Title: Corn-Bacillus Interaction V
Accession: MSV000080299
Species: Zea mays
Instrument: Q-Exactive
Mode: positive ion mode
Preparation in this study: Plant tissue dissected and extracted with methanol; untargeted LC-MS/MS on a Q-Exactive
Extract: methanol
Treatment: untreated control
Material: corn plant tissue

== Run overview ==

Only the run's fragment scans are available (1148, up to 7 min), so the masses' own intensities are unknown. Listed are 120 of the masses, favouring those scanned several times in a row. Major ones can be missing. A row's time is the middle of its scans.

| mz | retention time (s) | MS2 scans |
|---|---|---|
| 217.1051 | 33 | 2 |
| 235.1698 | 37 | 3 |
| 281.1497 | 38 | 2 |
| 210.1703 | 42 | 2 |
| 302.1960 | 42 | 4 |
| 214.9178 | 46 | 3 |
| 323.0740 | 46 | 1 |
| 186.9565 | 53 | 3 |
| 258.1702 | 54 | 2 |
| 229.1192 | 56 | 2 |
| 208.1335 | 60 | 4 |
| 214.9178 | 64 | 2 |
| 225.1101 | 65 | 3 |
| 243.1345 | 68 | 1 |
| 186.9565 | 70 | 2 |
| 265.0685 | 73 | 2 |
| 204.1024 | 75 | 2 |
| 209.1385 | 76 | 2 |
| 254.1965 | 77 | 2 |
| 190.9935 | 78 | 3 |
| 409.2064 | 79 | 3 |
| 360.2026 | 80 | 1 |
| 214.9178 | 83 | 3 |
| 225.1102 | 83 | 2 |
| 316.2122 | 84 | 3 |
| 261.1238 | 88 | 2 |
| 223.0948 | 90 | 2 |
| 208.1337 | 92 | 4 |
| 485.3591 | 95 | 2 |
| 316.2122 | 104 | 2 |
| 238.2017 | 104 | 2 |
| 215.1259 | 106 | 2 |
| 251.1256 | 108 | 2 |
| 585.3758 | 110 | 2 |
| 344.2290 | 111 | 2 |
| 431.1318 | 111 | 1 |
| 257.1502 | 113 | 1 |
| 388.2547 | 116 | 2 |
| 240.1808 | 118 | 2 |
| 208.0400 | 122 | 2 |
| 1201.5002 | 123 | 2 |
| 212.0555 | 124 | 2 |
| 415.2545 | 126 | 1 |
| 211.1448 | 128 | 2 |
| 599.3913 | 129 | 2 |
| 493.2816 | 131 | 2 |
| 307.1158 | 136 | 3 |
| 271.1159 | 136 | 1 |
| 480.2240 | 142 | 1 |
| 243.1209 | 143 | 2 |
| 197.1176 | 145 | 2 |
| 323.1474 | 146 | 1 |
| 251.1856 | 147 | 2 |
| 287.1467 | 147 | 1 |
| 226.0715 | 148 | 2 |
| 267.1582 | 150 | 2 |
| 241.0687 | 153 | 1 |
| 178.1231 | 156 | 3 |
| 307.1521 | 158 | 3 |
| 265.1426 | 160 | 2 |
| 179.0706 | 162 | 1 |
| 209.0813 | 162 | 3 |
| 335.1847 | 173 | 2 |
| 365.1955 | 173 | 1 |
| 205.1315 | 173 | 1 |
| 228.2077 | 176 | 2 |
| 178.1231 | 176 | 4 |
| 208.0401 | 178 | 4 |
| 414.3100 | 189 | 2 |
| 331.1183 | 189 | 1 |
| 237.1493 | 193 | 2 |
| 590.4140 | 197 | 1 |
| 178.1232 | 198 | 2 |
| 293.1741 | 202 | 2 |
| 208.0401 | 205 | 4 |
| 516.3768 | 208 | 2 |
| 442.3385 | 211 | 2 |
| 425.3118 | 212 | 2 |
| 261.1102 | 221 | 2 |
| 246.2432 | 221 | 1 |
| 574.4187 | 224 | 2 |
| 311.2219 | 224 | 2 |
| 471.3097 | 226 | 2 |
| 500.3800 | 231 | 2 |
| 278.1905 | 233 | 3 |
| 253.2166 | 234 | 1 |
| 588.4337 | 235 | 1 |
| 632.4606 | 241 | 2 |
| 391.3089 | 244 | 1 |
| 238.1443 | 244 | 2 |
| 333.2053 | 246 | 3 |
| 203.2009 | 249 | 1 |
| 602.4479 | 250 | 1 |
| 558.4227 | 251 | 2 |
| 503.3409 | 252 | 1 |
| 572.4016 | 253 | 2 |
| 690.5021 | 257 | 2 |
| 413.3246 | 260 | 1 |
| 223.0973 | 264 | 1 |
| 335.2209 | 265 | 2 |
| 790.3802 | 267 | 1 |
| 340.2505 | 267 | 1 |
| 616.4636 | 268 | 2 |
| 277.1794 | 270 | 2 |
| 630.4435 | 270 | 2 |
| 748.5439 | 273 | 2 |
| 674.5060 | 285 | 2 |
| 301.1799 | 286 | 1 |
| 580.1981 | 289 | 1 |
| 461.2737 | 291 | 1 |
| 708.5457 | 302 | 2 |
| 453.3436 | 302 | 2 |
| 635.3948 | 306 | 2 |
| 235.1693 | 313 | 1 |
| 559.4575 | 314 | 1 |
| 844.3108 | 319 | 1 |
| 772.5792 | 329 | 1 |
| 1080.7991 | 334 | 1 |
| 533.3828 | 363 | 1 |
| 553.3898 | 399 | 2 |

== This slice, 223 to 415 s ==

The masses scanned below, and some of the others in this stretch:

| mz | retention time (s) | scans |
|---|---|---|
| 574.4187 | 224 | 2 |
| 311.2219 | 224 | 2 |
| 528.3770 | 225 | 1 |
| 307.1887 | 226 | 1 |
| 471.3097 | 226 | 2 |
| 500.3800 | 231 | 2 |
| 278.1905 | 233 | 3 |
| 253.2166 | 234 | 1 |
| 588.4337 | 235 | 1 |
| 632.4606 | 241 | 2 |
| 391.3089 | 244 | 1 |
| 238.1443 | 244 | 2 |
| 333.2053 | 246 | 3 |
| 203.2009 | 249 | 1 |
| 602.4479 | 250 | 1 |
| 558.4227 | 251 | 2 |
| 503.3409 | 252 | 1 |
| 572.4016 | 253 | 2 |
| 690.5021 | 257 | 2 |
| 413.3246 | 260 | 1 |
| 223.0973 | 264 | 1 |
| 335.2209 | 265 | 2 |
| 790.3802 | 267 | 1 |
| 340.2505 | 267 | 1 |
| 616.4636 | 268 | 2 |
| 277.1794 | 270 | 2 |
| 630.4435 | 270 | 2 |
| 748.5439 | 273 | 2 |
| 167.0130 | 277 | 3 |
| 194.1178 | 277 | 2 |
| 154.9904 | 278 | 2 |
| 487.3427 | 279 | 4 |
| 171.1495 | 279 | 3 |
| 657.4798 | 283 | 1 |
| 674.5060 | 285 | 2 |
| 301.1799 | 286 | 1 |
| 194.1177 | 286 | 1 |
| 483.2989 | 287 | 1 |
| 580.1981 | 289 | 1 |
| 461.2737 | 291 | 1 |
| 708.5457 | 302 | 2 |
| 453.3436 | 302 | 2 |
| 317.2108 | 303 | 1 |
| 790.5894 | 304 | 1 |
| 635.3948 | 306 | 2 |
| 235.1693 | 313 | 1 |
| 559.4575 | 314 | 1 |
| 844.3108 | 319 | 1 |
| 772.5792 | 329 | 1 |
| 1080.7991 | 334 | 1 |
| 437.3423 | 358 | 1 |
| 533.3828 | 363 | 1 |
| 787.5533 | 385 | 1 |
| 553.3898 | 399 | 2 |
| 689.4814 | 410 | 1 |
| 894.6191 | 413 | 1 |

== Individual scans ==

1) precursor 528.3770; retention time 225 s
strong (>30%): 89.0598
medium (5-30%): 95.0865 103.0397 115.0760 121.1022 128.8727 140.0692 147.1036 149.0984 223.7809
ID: Fragments with one fitting formula: 115.0760 C6H11O2+, 103.0397 C4H7O3+, 89.0598 C4H9O2+. Possible markers: 89.0598 (polyethylene glycol unit). Formula: undetermined. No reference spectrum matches.

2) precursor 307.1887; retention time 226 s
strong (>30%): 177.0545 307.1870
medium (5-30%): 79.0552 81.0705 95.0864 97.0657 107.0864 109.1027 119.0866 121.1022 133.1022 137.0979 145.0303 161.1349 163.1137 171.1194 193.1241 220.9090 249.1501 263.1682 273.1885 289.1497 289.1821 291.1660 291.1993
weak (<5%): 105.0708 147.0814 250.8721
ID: Tentative composition C16H28NaO4+. This scan alone may not settle the call.

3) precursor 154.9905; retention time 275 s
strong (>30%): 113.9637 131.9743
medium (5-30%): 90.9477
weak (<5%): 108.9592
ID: Reads as inorganic or metal-containing ion. (p = 0.80)

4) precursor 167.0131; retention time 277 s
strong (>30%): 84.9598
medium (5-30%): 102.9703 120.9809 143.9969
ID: Reads as inorganic or metal-containing ion. (p = 0.80)

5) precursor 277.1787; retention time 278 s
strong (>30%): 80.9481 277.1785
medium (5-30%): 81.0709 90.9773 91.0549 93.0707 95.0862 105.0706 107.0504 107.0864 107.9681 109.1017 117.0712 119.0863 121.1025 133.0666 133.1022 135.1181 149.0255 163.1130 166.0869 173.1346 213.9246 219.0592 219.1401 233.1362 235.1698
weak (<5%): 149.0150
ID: Tentative composition C17H25O3+. This scan alone may not settle the call.

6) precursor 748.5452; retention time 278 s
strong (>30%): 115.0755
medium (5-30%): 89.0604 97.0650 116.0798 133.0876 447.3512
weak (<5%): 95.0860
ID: Tentative composition C36H78NO14+. This scan alone may not settle the call. (p = 0.67).
Peak assignments: 89.0604: C4H9O2+; 95.0860: C7H11+; 97.0650: C6H9O+; 115.0755: C6H11O2+
Possible structures for C36H74O14 [M+NH4]+ (probability): CCCCCCCCCCOCCOCCOCCOCCOCCOCCOCCOCCOCCOCCOCCOCCOCCO 31%; none of these 69%

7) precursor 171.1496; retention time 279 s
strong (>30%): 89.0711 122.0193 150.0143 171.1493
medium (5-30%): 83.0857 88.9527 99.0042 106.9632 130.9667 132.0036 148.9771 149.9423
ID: Tentative composition C9H19N2O+. This spectrum alone may not be enough to confirm it.

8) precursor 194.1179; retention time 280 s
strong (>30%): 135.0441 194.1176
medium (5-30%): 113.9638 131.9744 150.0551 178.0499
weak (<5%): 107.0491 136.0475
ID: Likely formula C11H15NO2 ([M+H]+, ion C11H16NO2+). (p = 0.74).
Peak assignments: 107.0491: C7H7O+ loss of C4H9NO; 135.0441: C8H7O2+ loss of C3H9N; 150.0551: C8H8NO2+ loss of C3H8; 194.1176: C11H16NO2+ (precursor)

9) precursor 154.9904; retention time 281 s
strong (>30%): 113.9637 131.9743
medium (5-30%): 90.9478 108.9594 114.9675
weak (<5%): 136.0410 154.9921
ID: Reads as inorganic or metal-containing ion. (p = 0.80)

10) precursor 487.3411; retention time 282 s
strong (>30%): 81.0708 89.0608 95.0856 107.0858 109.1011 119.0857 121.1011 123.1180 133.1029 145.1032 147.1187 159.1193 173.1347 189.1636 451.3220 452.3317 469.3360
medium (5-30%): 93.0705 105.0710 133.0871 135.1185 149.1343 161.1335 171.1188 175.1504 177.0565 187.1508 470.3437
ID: Composition C30H47O5+; not identified further.

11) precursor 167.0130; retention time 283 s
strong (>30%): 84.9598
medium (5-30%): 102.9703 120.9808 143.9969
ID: Probably not a sample metabolite as such: calcium adduct ion, CaC5H7N2O2+. (p = 0.89)

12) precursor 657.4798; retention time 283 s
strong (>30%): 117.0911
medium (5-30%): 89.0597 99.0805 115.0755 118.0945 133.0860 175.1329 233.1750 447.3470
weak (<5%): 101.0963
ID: Likely PPG (11), CC(O)COC(C)COC(C)COC(C)COC(C)COC(C)COC(C)COC(C)COC(C)COC(C)COC(C)CO (C33H68O12, [M+H]+). (p = 0.88). Class: Organooxygen compounds.
Peak assignments: 89.0597: C4H9O2+ from *COC(C)CO; 99.0805: C6H11O+; 101.0963: C6H13O+; 115.0755: C6H11O2+; 117.0911: C6H13O2+; 133.0860: C6H13O3+; 175.1329: C9H19O3+; 233.1750: C12H25O4+
Possible structures for C33H68O12 [M+H]+ (probability): PPG (11), CC(O)COC(C)COC(C)COC(C)COC(C)COC(C)COC(C)COC(C)COC(C)COC(C)COC(C)CO 88%; none of these 12%

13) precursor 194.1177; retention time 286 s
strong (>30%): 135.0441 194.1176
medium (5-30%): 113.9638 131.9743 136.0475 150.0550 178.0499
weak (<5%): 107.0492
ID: Likely formula C11H15NO2 ([M+H]+, ion C11H16NO2+). (p = 0.74).
Peak assignments: 107.0492: C7H7O+ loss of C4H9NO; 135.0441: C8H7O2+ loss of C3H9N; 150.0550: C8H8NO2+ loss of C3H8; 194.1176: C11H16NO2+ (precursor)

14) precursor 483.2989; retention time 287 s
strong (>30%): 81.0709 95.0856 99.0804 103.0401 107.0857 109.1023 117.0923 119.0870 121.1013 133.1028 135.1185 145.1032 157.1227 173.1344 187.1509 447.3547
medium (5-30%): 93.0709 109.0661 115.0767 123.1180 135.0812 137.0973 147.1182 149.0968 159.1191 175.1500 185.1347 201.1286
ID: Fragments with one fitting formula: 157.1227 C9H17O2+, 149.0968 C10H13O+, 135.0812 C9H11O+, 121.1013 C9H13+, 107.0857 C8H11+, 95.0856 C7H11+. Formula: undetermined. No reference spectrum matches.

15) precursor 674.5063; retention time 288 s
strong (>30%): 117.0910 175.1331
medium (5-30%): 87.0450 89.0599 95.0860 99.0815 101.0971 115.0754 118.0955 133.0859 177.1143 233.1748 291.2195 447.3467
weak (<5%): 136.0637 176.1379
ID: Elutes with scan 12, and together they fit one molecule, C33H68O12, as [M+H]+ there and [M+NH4]+ here. [M+NH4]+ of C33H68O12; best candidate, uncertain: PPG (11), CC(O)COC(C)COC(C)COC(C)COC(C)COC(C)COC(C)COC(C)COC(C)COC(C)COC(C)CO. (p = 0.53). Class: Organooxygen compounds.
Peak assignments: 87.0450: C4H7O2+; 89.0599: C4H9O2+; 95.0860: C7H11+; 101.0971: C6H13O+; 115.0754: C6H11O2+; 117.0910: C6H13O2+; 133.0859: C6H13O3+; 175.1331: C9H19O3+; 233.1748: C12H25O4+
Possible structures for C33H68O12 [M+NH4]+ (probability): PPG (11), CC(O)COC(C)COC(C)COC(C)COC(C)COC(C)COC(C)COC(C)COC(C)COC(C)COC(C)CO 53%; none of these 47%

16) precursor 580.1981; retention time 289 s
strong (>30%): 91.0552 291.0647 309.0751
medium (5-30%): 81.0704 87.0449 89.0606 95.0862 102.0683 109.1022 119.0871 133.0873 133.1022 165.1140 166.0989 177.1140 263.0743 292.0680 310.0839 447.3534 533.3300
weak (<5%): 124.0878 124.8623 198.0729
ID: Likely formula C34H26O8 ([M+NH4]+, ion C34H30NO8+). (p = 0.91). Class: Benzene and substituted derivatives.
Peak assignments: 81.0704: C6H9+; 87.0449: C4H7O2+; 91.0552: C7H7+; 95.0862: C7H11+; 109.1022: C8H13+; 133.1022: C10H13+; 291.0647: C18H11O4+; 309.0751: C18H13O5+; 310.0839: C18H14O5+•
Possible structures for C34H26O8 [M+NH4]+ (probability): Vialinin A, O=C(Cc1ccccc1)Oc1c(OC(=O)Cc2ccccc2)c(-c2ccc(O)cc2)c(O)c(O)c1-c1ccc(O)cc1 23%; Ganbajunin E, O=C(Cc1ccccc1)Oc1c(O)c(-c2ccc(O)cc2)c(OC(=O)Cc2ccccc2)c(O)c1-c1ccc(O)cc1 18%; O=C(Cc1ccccc1)Oc1c(O)c(-c2ccc(O)cc2)c(O)c(OC(=O)Cc2ccccc2)c1-c1ccc(O)cc1 6%; none of these 53%

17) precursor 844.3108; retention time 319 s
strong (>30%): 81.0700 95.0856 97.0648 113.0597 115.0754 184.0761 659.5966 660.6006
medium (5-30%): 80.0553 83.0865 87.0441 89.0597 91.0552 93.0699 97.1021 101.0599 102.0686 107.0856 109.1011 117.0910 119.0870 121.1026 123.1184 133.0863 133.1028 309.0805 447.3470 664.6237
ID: Fragments with one fitting formula: 133.0863 C6H13O3+, 117.0910 C6H13O2+, 115.0754 C6H11O2+, 113.0597 C6H9O2+, 109.1011 C8H13+, 107.0856 C8H11+, 101.0599 C5H9O2+, 97.0648 C6H9O+, 95.0856 C7H11+, 93.0699 C7H9+, 89.0597 C4H9O2+, 87.0441 C4H7O2+, 81.0700 C6H9+. Possible markers: 133.0863 (polyethylene glycol unit), 89.0597 (polyethylene glycol unit). Formula: undetermined. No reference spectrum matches.

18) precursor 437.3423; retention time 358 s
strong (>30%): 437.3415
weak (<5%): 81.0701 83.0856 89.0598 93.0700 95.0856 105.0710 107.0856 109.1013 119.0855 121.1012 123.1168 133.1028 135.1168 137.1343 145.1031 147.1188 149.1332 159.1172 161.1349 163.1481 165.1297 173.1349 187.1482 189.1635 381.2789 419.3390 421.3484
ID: Composition C30H45O2+; not identified further. (p = 0.99).
Peak assignments: 81.0701: C6H9+; 83.0856: C6H11+; 93.0700: C7H9+; 95.0856: C7H11+; 107.0856: C8H11+; 109.1013: C8H13+; 119.0855: C9H11+; 121.1012: C9H13+; 123.1168: C9H15+; 135.1168: C10H15+; 149.1332: C11H17+; 159.1172: C12H15+; 163.1481: C12H19+; 187.1482: C14H19+; 189.1635: C14H21+; 381.2789: C26H37O2+ loss of C4H8; 437.3415: C30H45O2+ (precursor)

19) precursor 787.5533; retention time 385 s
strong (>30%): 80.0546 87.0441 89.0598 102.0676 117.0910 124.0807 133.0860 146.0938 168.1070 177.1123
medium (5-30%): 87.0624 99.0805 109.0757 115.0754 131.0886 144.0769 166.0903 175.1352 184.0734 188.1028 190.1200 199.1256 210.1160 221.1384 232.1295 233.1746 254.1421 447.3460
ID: Fragments with one fitting formula: 133.0860 C6H13O3+, 117.0910 C6H13O2+, 115.0754 C6H11O2+, 109.0757 C6H9N2+, 99.0805 C6H11O+, 89.0598 C4H9O2+, 87.0441 C4H7O2+. Possible markers: 133.0860 (polyethylene glycol unit), 89.0598 (polyethylene glycol unit). Formula: undetermined. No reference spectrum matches.

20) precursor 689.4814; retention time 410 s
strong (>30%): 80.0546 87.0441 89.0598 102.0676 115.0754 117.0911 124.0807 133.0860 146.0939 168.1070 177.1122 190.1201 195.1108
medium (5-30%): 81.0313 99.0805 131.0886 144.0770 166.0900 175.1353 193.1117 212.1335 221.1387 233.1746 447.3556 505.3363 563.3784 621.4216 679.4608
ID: Fragments with one fitting formula: 133.0860 C6H13O3+, 117.0911 C6H13O2+, 115.0754 C6H11O2+, 99.0805 C6H11O+, 89.0598 C4H9O2+, 87.0441 C4H7O2+. Possible markers: 133.0860 (polyethylene glycol unit), 89.0598 (polyethylene glycol unit). Formula: undetermined. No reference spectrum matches.

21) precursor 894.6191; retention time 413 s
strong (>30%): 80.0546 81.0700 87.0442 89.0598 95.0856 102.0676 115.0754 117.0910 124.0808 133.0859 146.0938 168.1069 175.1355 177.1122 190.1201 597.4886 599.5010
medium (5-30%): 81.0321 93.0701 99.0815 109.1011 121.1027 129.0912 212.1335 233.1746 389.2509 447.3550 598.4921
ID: Tentative composition C48H90NNaO10P+. This ion alone may not settle the call. (p = 0.51).
Peak assignments: 81.0321: C3H6NaO+; 81.0700: C6H9+; 87.0442: C4H7O2+; 93.0701: C7H9+; 95.0856: C7H11+; 109.1011: C8H13+; 115.0754: C6H11O2+; 117.0910: C6H13O2+; 129.0912: C7H13O2+; 146.0938: C8H13NNa+; 175.1355: C12H17N+•; 190.1201: C10H17NNaO+; 233.1746: C12H25O4+; 389.2509: C18H38NaO7+; 598.4921: C33H70NNaO4P+

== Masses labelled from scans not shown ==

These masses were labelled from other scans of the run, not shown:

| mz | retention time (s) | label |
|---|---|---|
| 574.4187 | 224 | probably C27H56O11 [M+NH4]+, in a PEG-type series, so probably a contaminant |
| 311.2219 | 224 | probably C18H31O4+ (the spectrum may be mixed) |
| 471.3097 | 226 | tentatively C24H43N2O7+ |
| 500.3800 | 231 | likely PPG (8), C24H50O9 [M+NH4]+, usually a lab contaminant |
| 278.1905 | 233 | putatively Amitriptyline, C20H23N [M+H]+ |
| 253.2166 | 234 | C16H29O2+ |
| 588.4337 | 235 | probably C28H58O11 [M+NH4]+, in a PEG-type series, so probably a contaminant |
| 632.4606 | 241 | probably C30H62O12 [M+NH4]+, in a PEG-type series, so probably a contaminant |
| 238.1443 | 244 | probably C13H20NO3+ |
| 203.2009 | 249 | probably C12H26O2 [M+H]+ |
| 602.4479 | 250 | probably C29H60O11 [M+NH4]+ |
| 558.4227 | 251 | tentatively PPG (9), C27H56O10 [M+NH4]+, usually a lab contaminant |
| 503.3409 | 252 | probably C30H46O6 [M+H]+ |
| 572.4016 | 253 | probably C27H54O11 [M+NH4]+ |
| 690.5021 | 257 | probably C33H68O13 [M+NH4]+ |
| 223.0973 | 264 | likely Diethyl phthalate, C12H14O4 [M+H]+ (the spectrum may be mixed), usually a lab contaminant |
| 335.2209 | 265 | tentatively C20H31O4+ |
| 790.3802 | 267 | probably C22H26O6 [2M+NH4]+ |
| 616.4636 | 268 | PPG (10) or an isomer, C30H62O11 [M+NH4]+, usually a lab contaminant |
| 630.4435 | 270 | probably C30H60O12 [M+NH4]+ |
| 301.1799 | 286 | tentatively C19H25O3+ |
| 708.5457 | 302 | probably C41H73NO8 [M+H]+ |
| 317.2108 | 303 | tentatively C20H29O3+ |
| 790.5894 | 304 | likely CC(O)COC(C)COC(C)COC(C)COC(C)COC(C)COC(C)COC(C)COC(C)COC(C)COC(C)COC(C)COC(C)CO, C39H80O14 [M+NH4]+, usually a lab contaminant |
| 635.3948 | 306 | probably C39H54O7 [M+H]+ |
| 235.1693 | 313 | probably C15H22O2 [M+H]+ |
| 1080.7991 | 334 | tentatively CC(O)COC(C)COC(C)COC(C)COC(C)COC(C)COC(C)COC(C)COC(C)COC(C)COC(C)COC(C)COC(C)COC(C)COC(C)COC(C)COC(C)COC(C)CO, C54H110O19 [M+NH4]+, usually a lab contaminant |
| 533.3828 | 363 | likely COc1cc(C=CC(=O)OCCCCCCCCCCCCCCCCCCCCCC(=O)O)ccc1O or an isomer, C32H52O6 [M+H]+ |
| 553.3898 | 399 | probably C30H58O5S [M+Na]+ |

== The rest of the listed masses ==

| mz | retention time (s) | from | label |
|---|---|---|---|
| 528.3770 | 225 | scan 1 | no label |
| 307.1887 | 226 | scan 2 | tentatively C16H28NaO4+ |
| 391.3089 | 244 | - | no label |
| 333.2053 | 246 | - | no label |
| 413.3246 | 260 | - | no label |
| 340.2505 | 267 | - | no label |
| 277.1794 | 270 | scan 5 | tentatively C17H25O3+ |
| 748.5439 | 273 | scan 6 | tentatively C36H78NO14+ |
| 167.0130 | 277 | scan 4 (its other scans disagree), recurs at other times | probably an inorganic or metal-containing ion (perhaps background, or a peak's tail) |
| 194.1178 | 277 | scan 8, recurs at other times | probably C11H15NO2 [M+H]+ (perhaps background, or a peak's tail) |
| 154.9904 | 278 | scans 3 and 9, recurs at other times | probably an inorganic or metal-containing ion (perhaps background, or a peak's tail) |
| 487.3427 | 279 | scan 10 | probably C30H47O5+ |
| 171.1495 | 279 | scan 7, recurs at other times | tentatively C9H19N2O+ (perhaps background, or a peak's tail) |
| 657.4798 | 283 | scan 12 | likely PPG (11), C33H68O12 [M+H]+, usually a lab contaminant |
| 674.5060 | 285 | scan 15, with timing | probably [M+NH4]+ of the molecule that gives 657.4798 (likely PPG (11)), usually a lab contaminant |
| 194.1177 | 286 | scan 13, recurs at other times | probably C11H15NO2 [M+H]+ (perhaps background, or a peak's tail) |
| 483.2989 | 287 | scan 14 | no label |
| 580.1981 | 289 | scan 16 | probably C34H26O8 [M+NH4]+ |
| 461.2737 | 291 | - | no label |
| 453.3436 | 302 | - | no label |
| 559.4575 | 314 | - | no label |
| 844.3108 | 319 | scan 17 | no label |
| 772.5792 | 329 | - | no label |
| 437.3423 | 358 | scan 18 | C30H45O2+ |
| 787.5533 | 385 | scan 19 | no label |
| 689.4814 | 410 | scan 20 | no label |
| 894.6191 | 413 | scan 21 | tentatively C48H90NNaO10P+ |

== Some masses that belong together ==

- At 283 s, 2 masses probably come from one molecule, likely PPG (11) (C33H68O12), usually a lab contaminant: 657.4798 [M+H]+ and 674.5060 [M+NH4]+.